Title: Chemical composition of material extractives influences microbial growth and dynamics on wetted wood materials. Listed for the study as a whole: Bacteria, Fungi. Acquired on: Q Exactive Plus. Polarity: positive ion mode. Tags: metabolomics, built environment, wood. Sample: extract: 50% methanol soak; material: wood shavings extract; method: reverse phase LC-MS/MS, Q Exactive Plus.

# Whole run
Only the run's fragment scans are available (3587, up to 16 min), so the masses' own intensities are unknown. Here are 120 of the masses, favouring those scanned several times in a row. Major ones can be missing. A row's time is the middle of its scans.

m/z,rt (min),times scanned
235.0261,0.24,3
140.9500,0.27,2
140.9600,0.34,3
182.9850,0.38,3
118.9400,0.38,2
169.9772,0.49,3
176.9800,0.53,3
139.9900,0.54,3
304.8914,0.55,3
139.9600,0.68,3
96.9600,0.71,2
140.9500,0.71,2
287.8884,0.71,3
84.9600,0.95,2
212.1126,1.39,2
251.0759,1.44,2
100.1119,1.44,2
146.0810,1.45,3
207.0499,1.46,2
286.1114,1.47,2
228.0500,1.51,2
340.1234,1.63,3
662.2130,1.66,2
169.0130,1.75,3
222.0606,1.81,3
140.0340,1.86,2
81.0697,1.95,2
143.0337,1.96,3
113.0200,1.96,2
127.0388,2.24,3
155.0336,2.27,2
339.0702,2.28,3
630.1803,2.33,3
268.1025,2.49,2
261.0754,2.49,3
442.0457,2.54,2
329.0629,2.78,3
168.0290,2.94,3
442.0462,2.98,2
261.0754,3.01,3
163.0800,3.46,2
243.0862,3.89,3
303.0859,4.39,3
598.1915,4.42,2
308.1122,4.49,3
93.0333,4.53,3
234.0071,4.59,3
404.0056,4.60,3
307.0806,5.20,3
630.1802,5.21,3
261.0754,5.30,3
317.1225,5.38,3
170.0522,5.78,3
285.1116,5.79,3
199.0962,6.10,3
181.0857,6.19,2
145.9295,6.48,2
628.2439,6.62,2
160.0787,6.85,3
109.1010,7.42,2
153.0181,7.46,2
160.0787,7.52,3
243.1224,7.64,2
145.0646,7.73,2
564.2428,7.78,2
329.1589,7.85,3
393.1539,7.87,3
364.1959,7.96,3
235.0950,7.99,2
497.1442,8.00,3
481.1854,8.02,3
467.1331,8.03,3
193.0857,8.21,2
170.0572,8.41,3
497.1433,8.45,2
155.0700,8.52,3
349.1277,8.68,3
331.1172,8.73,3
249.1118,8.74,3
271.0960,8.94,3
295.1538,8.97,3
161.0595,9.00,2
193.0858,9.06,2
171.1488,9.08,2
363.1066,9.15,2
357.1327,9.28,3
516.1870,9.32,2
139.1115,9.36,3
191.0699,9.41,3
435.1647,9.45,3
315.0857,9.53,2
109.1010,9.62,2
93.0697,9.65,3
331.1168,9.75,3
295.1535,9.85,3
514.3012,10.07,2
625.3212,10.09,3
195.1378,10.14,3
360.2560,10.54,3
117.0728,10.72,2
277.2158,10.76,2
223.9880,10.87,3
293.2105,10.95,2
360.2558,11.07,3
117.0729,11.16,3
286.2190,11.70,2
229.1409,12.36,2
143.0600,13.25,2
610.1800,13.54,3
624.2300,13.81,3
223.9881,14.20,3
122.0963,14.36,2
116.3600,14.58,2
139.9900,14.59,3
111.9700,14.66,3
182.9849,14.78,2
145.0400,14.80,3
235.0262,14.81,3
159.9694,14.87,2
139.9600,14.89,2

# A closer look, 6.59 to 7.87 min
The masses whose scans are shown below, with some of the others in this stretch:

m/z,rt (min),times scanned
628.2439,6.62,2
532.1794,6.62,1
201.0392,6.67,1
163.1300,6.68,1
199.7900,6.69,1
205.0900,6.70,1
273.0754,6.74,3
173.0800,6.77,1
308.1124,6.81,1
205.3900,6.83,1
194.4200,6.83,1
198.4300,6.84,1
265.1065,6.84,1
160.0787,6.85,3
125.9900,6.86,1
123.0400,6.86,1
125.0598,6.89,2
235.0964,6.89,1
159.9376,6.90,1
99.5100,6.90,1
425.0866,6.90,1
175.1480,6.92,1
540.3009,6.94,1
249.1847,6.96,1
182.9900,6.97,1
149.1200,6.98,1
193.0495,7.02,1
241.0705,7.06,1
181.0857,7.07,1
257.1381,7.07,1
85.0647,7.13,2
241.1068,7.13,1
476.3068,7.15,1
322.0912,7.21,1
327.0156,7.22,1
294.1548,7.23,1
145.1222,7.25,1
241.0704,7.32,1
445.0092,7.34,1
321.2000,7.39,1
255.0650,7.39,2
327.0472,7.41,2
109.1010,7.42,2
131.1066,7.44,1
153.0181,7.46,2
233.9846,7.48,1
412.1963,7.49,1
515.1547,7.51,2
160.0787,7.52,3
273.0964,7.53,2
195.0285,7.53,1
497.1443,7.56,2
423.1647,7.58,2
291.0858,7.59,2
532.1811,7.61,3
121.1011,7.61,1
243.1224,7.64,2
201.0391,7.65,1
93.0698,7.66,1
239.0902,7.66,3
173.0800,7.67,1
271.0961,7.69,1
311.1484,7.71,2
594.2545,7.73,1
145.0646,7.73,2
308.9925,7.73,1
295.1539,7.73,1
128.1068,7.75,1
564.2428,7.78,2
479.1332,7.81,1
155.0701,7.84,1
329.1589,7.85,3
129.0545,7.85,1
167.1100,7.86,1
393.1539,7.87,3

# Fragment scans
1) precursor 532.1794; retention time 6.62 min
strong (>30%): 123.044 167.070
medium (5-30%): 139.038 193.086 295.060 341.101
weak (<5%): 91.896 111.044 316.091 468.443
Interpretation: C26H30NO11+; most likely C26H26O11 as [M+NH4]+. No structure assigned. Estimated probability 0.96.

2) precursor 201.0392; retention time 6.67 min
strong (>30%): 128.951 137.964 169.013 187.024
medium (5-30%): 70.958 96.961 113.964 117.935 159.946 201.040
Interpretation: C8H9O6+; most likely C8H8O6 as [M+H]+. No structure assigned. Much of the strong signal is not assigned to this ion.

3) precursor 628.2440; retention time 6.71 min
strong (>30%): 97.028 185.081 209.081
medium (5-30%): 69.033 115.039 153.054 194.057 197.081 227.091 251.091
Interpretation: The ion is C25H42NO17+. Estimated probability 1.00. Likely class: Organooxygen compounds.

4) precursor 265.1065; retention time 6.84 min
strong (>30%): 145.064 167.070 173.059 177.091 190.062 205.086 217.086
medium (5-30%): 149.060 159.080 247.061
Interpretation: The ion is C14H17O5+. Estimated probability 1.00.

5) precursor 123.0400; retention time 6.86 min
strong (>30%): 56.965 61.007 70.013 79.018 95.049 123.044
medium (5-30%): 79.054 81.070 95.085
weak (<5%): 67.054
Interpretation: Not annotated.

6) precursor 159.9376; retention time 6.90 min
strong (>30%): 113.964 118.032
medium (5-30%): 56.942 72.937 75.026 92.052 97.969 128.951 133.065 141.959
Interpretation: Likely inorganic or metal-containing ion. Estimated probability 0.65.

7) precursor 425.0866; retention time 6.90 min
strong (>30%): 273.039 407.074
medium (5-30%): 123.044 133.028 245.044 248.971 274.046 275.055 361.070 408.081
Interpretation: Tentative composition C22H17O9+. Estimated probability 0.72.
Ranked candidates for C22H16O9 [M+H]+: O=c1oc2cc(O)c3c(c2c2cc(O)c(O)cc12)OC(c1ccc(O)c(O)c1)C(O)C3, p=0.36; O=C1OC2C(c3ccc(O)c(O)c3)Oc3cc(O)ccc3C2c2c1cc(O)c(O)c2O, p=0.06; none of these, p=0.58

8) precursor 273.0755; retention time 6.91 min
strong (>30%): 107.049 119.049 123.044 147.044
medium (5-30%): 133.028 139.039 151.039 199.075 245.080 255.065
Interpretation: C15H13O5+; most likely C15H12O5 as [M+H]+. No structure assigned. Estimated probability 0.98. Likely class: Isoflavonoids.

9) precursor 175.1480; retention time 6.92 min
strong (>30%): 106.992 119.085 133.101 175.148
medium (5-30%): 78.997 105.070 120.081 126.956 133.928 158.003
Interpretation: Losses from the precursor: C3H6 to 133.101, C4H8 to 119.085. Low-mass fragments fit 133.101 C10H13+, 119.085 C9H11+, 105.070 C8H9+.

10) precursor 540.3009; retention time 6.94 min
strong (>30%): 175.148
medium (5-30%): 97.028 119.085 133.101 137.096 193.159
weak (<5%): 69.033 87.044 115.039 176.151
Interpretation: C24H46NO12+; most likely C24H42O12 as [M+NH4]+. No structure assigned. Estimated probability 0.94.

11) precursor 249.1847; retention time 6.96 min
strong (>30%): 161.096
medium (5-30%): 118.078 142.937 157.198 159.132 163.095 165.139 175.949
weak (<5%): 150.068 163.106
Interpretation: C16H25O2+; most likely C16H24O2 as [M+H]+. No structure assigned. Estimated probability 0.78.

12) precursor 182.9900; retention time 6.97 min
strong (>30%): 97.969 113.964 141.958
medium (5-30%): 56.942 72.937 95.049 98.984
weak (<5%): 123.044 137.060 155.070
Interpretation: Likely inorganic or metal-containing ion. Estimated probability 0.80.

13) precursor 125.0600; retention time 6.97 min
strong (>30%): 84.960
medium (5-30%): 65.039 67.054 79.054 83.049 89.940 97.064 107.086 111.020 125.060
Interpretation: The ion is C7H9O2+. A better scan would help confirm this. Much of the strong signal is not assigned to this ion.

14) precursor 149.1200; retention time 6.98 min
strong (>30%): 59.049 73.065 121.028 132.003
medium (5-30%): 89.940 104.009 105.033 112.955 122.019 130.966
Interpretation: No confident match or formula.

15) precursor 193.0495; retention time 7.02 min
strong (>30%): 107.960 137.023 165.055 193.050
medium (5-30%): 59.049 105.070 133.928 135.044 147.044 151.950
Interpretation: The ion is C10H9O4+. Estimated probability 0.94.
Ranked candidates for C10H8O4 [M+H]+: 3-oxo-1,5-benzodioxepine-7-carbaldehyde, O=Cc1ccc2c(c1)OCC(=O)CO2, p=0.05; 2,3-dihydrofuro[2,3-g][1,4]benzodioxin-8-one, O=C1COc2cc3c(cc21)OCCO3, p=0.04; 6-methylfuro[2,3-f][1,3]benzodioxol-7-one, CC1Oc2cc3c(cc2C1=O)OCO3, p=0.03; none of these, p=0.88

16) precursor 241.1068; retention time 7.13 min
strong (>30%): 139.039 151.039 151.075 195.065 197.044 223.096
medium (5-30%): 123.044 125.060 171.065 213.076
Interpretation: C12H17O5+; most likely C12H16O5 as [M+H]+. No structure assigned. Estimated probability 0.93.

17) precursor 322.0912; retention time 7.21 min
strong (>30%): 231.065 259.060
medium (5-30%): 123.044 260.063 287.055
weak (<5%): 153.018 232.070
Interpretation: C15H16NO7+; most likely C15H12O7 as [M+NH4]+. No structure assigned. Estimated probability 0.99.
Ranked candidates for C15H12O7 [M+NH4]+: alphitonin, O=C1c2c(O)cc(O)cc2OC1(O)Cc1ccc(O)c(O)c1, p=0.10; none of these, p=0.90

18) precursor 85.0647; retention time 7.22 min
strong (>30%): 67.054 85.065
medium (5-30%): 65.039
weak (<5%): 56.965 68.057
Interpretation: The ion is C5H9O+. Estimated probability 1.00.

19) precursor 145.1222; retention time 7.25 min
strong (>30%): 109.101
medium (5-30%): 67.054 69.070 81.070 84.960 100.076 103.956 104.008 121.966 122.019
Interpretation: C8H17O2+; most likely C8H16O2 as [M+H]+. No structure assigned. Estimated probability 0.94.

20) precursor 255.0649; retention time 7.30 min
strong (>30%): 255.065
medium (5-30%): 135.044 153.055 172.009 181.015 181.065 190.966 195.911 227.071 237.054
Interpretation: The ion is C15H11O4+.

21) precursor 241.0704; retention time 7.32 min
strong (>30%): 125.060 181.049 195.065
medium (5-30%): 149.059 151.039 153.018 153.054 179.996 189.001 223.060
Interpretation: C11H13O6+; most likely C11H12O6 as [M+H]+. No structure assigned. Estimated probability 0.94.

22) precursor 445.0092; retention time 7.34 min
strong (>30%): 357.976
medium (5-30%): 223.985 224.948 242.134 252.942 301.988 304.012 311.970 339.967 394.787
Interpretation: Likely inorganic or metal-containing ion. Estimated probability 0.65.

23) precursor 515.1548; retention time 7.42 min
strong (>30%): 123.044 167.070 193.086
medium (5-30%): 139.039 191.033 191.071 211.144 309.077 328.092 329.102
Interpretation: C26H27O11+; most likely C26H26O11 as [M+H]+. No structure assigned. Estimated probability 0.97.

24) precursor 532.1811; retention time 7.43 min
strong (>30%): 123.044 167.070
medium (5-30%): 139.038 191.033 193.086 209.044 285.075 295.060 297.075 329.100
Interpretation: C26H30NO11+; most likely C26H26O11 as [M+NH4]+. No structure assigned. Estimated probability 0.99.

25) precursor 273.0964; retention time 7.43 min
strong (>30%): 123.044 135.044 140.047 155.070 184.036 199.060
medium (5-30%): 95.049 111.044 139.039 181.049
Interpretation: C12H17O7+; most likely C12H16O7 as [M+H]+. No structure assigned. Estimated probability 0.96. Likely class: Benzene and substituted derivatives.
Ranked candidates for C12H16O7 [M+H]+: COc1cc(C(=O)O)cc(OC)c1OCC(O)CO (in silico), p=0.13; 2,3-dihydroxypropyl 4-hydroxy-3,5-dimethoxybenzoate, COc1cc(C(=O)OCC(O)CO)cc(OC)c1O, p=0.10; COc1cc(C(=O)OC(CO)CO)cc(OC)c1O, p=0.10; COc1cc(C(=O)O)cc(OC)c1OC(CO)CO (in silico), p=0.03; none of these, p=0.64

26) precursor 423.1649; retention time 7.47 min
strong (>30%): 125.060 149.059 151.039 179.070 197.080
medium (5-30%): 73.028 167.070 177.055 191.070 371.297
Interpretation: The ion is C21H27O9+. Estimated probability 0.99.

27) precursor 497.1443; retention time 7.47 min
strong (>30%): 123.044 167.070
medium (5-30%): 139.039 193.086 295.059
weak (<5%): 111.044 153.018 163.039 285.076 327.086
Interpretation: Elutes with scan 23, and together they fit one molecule, C26H26O11, as [M+H]+ there and [M+H-H2O]+ here. The ion is then C26H25O10+.

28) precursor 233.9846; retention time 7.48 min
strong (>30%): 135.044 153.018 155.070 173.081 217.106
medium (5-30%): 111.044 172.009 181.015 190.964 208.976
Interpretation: Not annotated.

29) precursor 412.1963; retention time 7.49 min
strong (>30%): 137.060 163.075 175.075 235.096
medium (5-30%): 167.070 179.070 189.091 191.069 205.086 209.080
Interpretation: C20H30NO8+; most likely C20H26O8 as [M+NH4]+. No structure assigned. Estimated probability 0.92.

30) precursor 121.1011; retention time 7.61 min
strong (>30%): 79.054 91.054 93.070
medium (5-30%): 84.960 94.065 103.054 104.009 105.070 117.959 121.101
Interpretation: The ion is C9H13+. Estimated probability 1.00.

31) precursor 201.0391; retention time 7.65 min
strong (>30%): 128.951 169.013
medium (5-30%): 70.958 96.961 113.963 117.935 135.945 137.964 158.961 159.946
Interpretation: C8H9O6+; most likely C8H8O6 as [M+H]+. No structure assigned. Estimated probability 0.96.

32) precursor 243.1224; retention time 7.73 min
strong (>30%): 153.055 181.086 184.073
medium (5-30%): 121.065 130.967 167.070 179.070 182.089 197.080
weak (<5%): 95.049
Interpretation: Formula only (level 4): C12H18O5, [M+H]+.

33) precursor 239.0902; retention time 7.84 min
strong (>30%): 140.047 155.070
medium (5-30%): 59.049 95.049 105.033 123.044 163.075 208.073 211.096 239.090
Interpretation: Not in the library, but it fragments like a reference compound (COc1cc(O)c(C(C)=O)cc1OC) offset by +42.0106 = +C2H2O. Formula C12H14O5, [M+H]+. The formula is firmer than the structure.

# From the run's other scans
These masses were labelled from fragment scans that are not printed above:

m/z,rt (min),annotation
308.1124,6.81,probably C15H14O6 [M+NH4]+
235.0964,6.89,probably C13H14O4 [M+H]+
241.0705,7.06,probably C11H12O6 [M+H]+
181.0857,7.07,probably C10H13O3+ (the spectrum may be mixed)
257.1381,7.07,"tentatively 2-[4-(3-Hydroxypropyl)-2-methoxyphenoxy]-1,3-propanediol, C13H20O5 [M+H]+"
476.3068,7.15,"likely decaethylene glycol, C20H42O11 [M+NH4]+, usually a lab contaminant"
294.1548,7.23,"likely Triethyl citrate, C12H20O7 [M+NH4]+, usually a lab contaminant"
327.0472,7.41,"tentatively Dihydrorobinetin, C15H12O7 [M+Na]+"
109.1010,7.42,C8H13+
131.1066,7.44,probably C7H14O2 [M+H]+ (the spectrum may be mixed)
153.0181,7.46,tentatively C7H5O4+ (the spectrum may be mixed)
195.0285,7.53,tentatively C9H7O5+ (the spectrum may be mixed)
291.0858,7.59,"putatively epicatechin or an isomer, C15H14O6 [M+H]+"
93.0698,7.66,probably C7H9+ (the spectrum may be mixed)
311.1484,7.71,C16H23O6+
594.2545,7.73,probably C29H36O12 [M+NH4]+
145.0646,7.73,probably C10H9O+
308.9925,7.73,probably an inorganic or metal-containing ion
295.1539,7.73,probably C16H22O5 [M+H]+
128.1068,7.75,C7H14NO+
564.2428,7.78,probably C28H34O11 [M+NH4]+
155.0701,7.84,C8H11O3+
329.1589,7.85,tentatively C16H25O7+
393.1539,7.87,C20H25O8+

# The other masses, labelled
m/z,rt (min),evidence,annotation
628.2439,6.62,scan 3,C25H42NO17+
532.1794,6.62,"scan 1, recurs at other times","probably C26H26O11 [M+NH4]+ (perhaps background, or a peak's tail)"
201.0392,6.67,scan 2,probably C8H8O6 [M+H]+ (the spectrum may be mixed)
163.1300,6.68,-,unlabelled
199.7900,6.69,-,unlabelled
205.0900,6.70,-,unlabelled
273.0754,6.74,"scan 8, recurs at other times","probably C15H12O5 [M+H]+ (perhaps background, or a peak's tail)"
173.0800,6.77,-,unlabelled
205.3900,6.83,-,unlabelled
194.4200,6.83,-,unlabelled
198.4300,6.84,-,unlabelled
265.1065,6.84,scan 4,C14H17O5+
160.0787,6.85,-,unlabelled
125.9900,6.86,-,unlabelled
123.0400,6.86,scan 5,unlabelled
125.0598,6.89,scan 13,probably C7H9O2+ (the spectrum may be mixed)
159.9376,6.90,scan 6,probably an inorganic or metal-containing ion
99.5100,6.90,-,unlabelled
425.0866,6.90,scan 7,tentatively C22H17O9+
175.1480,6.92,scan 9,unlabelled
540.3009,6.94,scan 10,probably C24H42O12 [M+NH4]+
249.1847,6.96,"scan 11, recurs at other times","probably C16H24O2 [M+H]+ (perhaps background, or a peak's tail)"
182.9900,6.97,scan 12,probably an inorganic or metal-containing ion
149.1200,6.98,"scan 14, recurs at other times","unlabelled (perhaps background, or a peak's tail)"
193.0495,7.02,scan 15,C10H9O4+
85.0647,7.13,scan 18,C5H9O+
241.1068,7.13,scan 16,probably C12H16O5 [M+H]+
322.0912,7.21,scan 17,probably C15H12O7 [M+NH4]+
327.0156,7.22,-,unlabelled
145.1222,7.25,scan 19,probably C8H16O2 [M+H]+
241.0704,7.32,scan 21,probably C11H12O6 [M+H]+
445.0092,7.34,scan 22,probably an inorganic or metal-containing ion
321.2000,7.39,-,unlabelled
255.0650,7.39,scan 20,probably C15H11O4+
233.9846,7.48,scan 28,unlabelled
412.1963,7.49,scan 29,probably C20H26O8 [M+NH4]+
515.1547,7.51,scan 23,probably C26H26O11 [M+H]+
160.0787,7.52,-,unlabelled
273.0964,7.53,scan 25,probably C12H16O7 [M+H]+
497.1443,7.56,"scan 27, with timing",probably [M+H-H2O]+ of the molecule that gives 515.1547 (C26H26O11)
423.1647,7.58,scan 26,C21H27O9+
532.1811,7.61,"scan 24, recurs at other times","probably C26H26O11 [M+NH4]+ (perhaps background, or a peak's tail)"
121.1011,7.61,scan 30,C9H13+
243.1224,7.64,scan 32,probably C12H18O5 [M+H]+
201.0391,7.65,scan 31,probably C8H8O6 [M+H]+
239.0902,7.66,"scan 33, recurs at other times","probably C12H14O5 [M+H]+ (perhaps background, or a peak's tail)"
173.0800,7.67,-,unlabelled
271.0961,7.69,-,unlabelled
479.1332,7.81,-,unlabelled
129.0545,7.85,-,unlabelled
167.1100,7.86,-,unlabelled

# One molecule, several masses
- At 7.51 min, 2 masses probably come from one molecule, C26H26O11: 515.1547 [M+H]+ and 497.1443 [M+H-H2O]+.